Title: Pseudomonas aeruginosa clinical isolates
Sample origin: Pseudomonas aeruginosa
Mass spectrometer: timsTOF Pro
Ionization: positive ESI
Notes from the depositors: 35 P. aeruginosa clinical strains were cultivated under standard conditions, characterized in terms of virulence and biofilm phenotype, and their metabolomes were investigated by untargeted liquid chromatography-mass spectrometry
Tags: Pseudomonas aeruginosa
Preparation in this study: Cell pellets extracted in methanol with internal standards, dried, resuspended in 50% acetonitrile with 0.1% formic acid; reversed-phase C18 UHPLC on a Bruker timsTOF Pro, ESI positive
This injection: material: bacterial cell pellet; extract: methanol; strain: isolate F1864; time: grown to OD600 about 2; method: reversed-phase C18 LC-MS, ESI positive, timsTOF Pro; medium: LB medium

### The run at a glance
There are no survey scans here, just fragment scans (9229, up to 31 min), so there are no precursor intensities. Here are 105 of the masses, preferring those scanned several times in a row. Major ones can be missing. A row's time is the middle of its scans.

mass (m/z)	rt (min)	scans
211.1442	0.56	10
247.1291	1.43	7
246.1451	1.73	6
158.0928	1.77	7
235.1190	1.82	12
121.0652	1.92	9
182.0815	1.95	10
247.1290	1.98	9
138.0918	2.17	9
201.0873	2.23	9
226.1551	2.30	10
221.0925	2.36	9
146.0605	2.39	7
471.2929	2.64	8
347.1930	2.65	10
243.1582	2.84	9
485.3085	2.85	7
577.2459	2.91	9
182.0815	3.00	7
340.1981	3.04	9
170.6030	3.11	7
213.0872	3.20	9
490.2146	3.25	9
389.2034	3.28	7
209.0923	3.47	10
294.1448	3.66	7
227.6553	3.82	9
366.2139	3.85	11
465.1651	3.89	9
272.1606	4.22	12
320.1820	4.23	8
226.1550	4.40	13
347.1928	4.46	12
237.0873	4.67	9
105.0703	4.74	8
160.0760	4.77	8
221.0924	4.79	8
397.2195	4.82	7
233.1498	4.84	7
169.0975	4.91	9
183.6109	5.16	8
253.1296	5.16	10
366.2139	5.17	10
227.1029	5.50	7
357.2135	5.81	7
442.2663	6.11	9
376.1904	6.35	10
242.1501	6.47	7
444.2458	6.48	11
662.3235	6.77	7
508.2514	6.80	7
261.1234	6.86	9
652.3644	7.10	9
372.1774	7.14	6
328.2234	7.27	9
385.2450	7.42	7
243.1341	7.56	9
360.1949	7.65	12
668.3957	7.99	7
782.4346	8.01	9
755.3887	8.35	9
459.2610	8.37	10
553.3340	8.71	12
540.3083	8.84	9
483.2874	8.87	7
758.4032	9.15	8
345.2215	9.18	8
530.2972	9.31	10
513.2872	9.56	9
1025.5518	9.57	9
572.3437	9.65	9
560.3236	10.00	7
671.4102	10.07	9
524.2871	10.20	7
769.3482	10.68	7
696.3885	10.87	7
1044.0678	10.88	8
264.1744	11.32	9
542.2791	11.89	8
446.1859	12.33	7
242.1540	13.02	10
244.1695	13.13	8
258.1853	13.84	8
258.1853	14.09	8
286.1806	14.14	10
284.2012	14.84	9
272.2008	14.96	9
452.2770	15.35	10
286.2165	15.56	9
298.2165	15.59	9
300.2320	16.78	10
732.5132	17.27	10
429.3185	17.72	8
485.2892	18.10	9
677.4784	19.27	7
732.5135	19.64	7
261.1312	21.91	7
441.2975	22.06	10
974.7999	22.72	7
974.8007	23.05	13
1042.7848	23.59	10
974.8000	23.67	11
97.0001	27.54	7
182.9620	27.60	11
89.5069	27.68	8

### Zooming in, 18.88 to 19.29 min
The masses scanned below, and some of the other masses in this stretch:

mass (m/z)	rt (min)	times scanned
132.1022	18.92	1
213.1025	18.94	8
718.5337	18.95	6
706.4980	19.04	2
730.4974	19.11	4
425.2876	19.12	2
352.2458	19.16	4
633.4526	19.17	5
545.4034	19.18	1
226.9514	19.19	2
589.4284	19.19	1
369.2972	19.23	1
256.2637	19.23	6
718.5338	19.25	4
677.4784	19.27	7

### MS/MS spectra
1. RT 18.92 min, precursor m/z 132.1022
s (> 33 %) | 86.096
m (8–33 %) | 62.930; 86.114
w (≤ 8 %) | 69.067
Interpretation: C6H14NO2+; most likely C6H13NO2 as [M+H]+. No structure assigned. (p = 0.97).
Peak formulas, by exact mass:
- 86.096 = C5H12N+
Structure candidates for C6H13NO2 [M+H]+, most likely first:
- 0.37 Leucine, CC(C)CC(N)C(=O)O
- 0.08 Norleucine, CCCCC(N)C(=O)O
- 0.03 Isoleucine, CCC(C)C(N)C(=O)O
- 0.52 something else

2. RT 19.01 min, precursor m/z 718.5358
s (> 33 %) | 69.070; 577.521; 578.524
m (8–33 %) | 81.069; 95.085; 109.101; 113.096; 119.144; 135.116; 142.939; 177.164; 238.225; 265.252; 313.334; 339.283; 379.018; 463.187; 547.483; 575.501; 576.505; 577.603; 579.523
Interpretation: [M+H]+ of PE 34:1, C39H76NO8P (rule-based lipid annotation). Only the total of carbons and double bonds is known.
Peak formulas, by exact mass:
- 577.521 = C37H69O4+
- 547.483 = C32H68O4P+
- 265.252 = C18H33O+
- 177.164 = C13H21+
- 135.116 = C10H15+
- 113.096 = C7H13O+
- 109.101 = C8H13+
- 95.085 = C7H11+
- 81.069 = C6H9+
- 69.070 = C5H9+

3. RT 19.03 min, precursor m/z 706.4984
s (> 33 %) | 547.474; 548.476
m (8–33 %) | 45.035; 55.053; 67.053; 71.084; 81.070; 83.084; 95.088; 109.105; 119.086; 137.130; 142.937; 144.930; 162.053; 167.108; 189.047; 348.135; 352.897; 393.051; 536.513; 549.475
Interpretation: Low-mass fragments fit 167.108 C10H15O2+, 119.086 C9H11+, 81.070 C6H9+.

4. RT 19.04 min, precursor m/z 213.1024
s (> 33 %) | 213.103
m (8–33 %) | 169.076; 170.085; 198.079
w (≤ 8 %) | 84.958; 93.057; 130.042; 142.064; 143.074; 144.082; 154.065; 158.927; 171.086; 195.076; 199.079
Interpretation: C13H12N2O, [M+H]+: Harmine or an isomer (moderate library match). COc1ccc2c(c1)[nH]c1c(C)nccc12.
Peak formulas, by exact mass:
- 213.103 = C13H13N2O+ (precursor)
- 198.079 = C12H10N2O+•
- 170.085 = C11H10N2+•
- 169.076 = C11H9N2+
- 143.074 = C10H9N+•
- 93.057 = C6H7N+•

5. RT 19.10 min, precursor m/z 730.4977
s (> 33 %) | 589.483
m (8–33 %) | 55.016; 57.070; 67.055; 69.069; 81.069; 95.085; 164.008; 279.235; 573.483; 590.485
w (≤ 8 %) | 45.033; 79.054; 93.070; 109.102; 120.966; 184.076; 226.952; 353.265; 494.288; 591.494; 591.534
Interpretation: Best ion formula, uncertain: C39H73NO9P+. This scan alone may not settle the call. (p = 0.68).
Peak formulas, by exact mass:
- 591.534 = C38H71O4+
- 589.483 = C37H65O5+
- 494.288 = C23H45NO8P+
- 184.076 = C12H10NO+
- 95.085 = C7H11+
- 93.070 = C7H9+
- 79.054 = C6H7+
- 69.069 = C5H9+
- 67.055 = C5H7+
- 57.070 = C4H9+
- 45.033 = C2H5O+

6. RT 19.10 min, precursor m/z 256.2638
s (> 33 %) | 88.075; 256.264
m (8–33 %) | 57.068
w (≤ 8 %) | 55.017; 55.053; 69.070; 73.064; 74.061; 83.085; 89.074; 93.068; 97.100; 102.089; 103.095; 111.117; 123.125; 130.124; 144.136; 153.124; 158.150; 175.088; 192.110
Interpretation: Ion formula C16H34NO+; adduct and structure open.

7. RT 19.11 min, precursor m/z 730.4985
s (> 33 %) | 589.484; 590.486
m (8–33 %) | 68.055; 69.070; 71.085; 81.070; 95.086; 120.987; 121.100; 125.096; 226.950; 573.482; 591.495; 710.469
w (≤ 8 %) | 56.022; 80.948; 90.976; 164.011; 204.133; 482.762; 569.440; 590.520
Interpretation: A weak lead: PE 32:0;O, C37H74NO9P, [M+Na]+. (p = 0.58).
Peak formulas, by exact mass:
- 591.495 = C35H68NaO5+
- 125.096 = C8H13O+
- 95.086 = C7H11+
- 81.070 = C6H9+
- 71.085 = C5H11+
- 69.070 = C5H9+

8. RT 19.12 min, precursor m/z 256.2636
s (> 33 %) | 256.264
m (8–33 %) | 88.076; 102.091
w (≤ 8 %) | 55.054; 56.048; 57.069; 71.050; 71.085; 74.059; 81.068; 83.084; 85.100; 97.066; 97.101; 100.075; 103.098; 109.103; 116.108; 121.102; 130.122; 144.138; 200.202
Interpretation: [M+H]+ of C16H33NO; probably Palmitamide, CCCCCCCCCCCCCCCC(N)=O or a near isomer. (p = 0.86).
Peak formulas, by exact mass:
- 256.264 = C16H34NO+ (precursor)
- 200.202 = C12H26NO+
- 144.138 = C8H18NO+
- 121.102 = C9H13+
- 102.091 = C5H12NO+
- 100.075 = C5H10NO+
- 97.101 = C7H13+
- 97.066 = C6H9O+
- 88.076 = C4H10NO+
- 74.059 = C3H8NO+
- 71.085 = C5H11+
- 71.050 = C4H7O+
- 57.069 = C4H9+
- 55.054 = C4H7+

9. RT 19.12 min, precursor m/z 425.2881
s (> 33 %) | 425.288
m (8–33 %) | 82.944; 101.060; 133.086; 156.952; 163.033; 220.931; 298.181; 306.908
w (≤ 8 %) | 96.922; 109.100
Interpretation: Best ion formula, uncertain: C22H42NaO6+.

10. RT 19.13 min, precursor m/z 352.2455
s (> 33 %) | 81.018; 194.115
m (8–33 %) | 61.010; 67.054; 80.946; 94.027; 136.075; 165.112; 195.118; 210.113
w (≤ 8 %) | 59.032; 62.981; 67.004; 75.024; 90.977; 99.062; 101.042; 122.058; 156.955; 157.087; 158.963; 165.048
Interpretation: C18H35NNaO4+; most likely C18H35NO4 as [M+Na]+. No structure assigned. (p = 0.73).
Peak formulas, by exact mass:
- 194.115 = C9H17NNaO2+
- 165.112 = C7H17O4+
- 157.087 = C8H13O3+
- 122.058 = C5H9NNaO+
- 94.027 = C3H5NNaO+
- 67.054 = C5H7+
Structure candidates for C18H35NO4 [M+Na]+, most likely first:
- 0.19 CCCCCCCCC1OOC(CCCCCCCC(N)=O)O1 (in silico)
- 0.81 something else

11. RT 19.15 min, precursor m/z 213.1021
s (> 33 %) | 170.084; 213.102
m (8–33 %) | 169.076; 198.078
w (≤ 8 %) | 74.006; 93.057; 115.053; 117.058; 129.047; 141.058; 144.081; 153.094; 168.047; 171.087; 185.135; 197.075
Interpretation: [M+H]+ of C13H12N2O; best candidate, uncertain: Harmine, COc1ccc2c(c1)[nH]c1c(C)nccc12. This scan alone may not settle the call. (p = 0.63).
Peak formulas, by exact mass:
- 213.102 = C13H13N2O+ (precursor)
- 170.084 = C11H10N2+•
- 169.076 = C11H9N2+
- 144.081 = C10H10N+
- 141.058 = C10H7N+•
Structure candidates for C13H12N2O [M+H]+, most likely first:
- 0.63 Harmine, COc1ccc2c(c1)[nH]c1c(C)nccc12
- 0.11 4-Methoxy-1-methyl-9h-pyrido[3,4-b]indole, COc1cnc(C)c2[nH]c3ccccc3c12
- 0.07 6-Methoxyharman, COc1ccc2[nH]c3c(C)nccc3c2c1
- 0.19 something else

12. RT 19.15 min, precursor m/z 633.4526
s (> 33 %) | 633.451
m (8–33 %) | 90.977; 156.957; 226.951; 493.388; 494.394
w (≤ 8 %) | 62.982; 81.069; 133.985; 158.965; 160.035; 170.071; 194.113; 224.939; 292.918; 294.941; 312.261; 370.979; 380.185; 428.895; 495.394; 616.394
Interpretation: Low-mass fragments fit 170.071 C10H8N3+, 81.069 C6H9+.

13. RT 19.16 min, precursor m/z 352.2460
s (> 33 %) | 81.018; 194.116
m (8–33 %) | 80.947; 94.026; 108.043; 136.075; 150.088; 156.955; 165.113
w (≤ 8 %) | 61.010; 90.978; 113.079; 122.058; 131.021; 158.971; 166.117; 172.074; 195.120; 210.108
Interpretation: C18H35NNaO4+; most likely C18H35NO4 as [M+Na]+. No structure assigned. (p = 0.73).
Peak formulas, by exact mass:
- 194.116 = C9H17NNaO2+
- 165.113 = C7H17O4+
- 122.058 = C5H9NNaO+
- 108.043 = C4H7NNaO+
- 94.026 = C3H5NNaO+
Structure candidates for C18H35NO4 [M+Na]+, most likely first:
- 0.19 CCCCCCCCC1OOC(CCCCCCCC(N)=O)O1 (in silico)
- 0.81 something else

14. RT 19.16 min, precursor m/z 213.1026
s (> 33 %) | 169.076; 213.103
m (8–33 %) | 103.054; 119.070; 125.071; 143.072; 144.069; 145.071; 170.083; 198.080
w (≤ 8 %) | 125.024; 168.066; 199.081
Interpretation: [M+H]+ of C13H12N2O; best candidate, uncertain: Harmine, COc1ccc2c(c1)[nH]c1c(C)nccc12. This scan alone may not settle the call. (p = 0.63).
Peak formulas, by exact mass:
- 213.103 = C13H13N2O+ (precursor)
- 169.076 = C11H9N2+
- 144.069 = C9H8N2+•
- 125.071 = C6H9N2O+
- 103.054 = C8H7+
Structure candidates for C13H12N2O [M+H]+, most likely first:
- 0.63 Harmine, COc1ccc2c(c1)[nH]c1c(C)nccc12
- 0.11 4-Methoxy-1-methyl-9h-pyrido[3,4-b]indole, COc1cnc(C)c2[nH]c3ccccc3c12
- 0.07 6-Methoxyharman, COc1ccc2[nH]c3c(C)nccc3c2c1
- 0.19 something else

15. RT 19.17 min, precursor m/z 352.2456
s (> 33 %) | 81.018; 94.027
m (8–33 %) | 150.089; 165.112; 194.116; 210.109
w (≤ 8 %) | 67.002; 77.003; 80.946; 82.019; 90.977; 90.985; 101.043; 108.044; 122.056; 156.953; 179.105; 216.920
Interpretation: C18H35NNaO4+; most likely C18H35NO4 as [M+Na]+. No structure assigned. (p = 0.74).
Peak formulas, by exact mass:
- 194.116 = C9H17NNaO2+
- 179.105 = C9H16NaO2+
- 165.112 = C7H17O4+
- 150.089 = C7H13NNaO+
- 108.044 = C6H6NO+
- 94.027 = C3H5NNaO+
Structure candidates for C18H35NO4 [M+Na]+, most likely first:
- 0.19 CCCCCCCCC1OOC(CCCCCCCC(N)=O)O1 (in silico)
- 0.81 something else

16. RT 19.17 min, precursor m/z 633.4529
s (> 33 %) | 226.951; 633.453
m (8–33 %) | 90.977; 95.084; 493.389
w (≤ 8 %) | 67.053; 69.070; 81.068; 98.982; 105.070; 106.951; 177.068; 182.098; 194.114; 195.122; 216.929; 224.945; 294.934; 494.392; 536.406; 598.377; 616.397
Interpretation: Best ion formula, uncertain: C41H61O5+.

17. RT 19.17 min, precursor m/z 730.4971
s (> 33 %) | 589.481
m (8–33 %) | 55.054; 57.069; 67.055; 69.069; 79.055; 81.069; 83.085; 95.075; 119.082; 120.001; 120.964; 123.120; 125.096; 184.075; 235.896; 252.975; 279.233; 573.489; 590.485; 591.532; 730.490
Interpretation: Neutral losses: C2H8NO4P to 589.481. Low-mass fragments fit 83.085 C6H11+, 81.069 C6H9+, 79.055 C6H7+, 67.055 C5H7+, 55.054 C4H7+.

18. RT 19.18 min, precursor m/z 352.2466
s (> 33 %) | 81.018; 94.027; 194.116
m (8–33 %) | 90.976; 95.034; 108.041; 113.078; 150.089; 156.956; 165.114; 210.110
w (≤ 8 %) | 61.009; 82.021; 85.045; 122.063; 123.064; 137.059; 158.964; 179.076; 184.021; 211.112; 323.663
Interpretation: C18H35NNaO4+; most likely C18H35NO4 as [M+Na]+. No structure assigned. (p = 0.73).
Peak formulas, by exact mass:
- 210.110 = C9H17NNaO3+
- 194.116 = C9H17NNaO2+
- 150.089 = C7H13NNaO+
- 123.064 = C4H11O4+
- 108.041 = C4H7NNaO+
- 95.034 = C2H7O4+
- 94.027 = C3H5NNaO+
Structure candidates for C18H35NO4 [M+Na]+, most likely first:
- 0.19 CCCCCCCCC1OOC(CCCCCCCC(N)=O)O1 (in silico)
- 0.81 something else

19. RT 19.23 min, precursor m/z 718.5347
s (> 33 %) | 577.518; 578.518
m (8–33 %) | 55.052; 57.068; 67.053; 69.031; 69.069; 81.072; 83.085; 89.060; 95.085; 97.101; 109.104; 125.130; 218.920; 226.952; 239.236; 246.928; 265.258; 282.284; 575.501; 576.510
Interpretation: [M+H]+ of PE 34:1, C39H76NO8P (rule-based lipid annotation).
Peak formulas, by exact mass:
- 578.518 = C36H68NO4+
- 577.518 = C37H69O4+
- 576.510 = C37H68O4+•
- 575.501 = C37H67O4+
- 97.101 = C7H13+
- 95.085 = C7H11+
- 83.085 = C6H11+
- 69.069 = C5H9+

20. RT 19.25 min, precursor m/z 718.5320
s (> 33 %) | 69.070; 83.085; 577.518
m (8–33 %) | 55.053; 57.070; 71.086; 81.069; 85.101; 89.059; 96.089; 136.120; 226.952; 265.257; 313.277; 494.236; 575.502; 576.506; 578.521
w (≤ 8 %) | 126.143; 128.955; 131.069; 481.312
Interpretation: Low-mass fragments fit 89.059 C4H9O2+, 85.101 C6H13+, 71.086 C5H11+, 69.070 C5H9+, 57.070 C4H9+.

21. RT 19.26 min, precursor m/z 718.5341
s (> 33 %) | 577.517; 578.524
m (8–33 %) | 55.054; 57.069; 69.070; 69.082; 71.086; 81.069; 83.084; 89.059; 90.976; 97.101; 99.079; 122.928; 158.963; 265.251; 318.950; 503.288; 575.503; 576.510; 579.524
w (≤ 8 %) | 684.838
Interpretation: Neutral losses: C2H8NO4P to 577.517. Low-mass fragments fit 97.101 C7H13+, 71.086 C5H11+, 69.070 C5H9+, 55.054 C4H7+.

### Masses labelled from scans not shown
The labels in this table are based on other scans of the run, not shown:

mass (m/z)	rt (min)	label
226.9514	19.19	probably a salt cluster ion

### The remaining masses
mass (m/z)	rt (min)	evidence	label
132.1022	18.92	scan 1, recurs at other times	probably C6H13NO2 [M+H]+ (perhaps background, or a peak's tail)
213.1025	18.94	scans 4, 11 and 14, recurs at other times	tentatively Harmine or an isomer, C13H12N2O [M+H]+ (perhaps background, or a peak's tail)
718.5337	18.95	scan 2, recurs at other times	PE 34:1, C39H76NO8P [M+H]+ (perhaps background, or a peak's tail)
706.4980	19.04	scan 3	not assigned
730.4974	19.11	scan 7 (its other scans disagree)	tentatively PE 32:0;O, C37H74NO9P [M+Na]+
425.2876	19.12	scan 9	tentatively C22H42NaO6+
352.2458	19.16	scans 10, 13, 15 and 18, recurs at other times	probably C18H35NO4 [M+Na]+ (perhaps background, or a peak's tail)
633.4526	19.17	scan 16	tentatively C41H61O5+, in a PEG-type series, so probably a contaminant
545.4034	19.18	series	likely an ethoxylated polymer, in a series 44.026 Da apart in neutral mass
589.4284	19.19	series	likely an ethoxylated polymer, in a series 44.026 Da apart in neutral mass
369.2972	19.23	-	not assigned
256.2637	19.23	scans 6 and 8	likely Palmitamide or an isomer, C16H33NO [M+H]+, usually a lab contaminant
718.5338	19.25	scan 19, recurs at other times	PE 34:1, C39H76NO8P [M+H]+ (perhaps background, or a peak's tail)
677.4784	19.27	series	likely an ethoxylated polymer, in a series 44.026 Da apart in neutral mass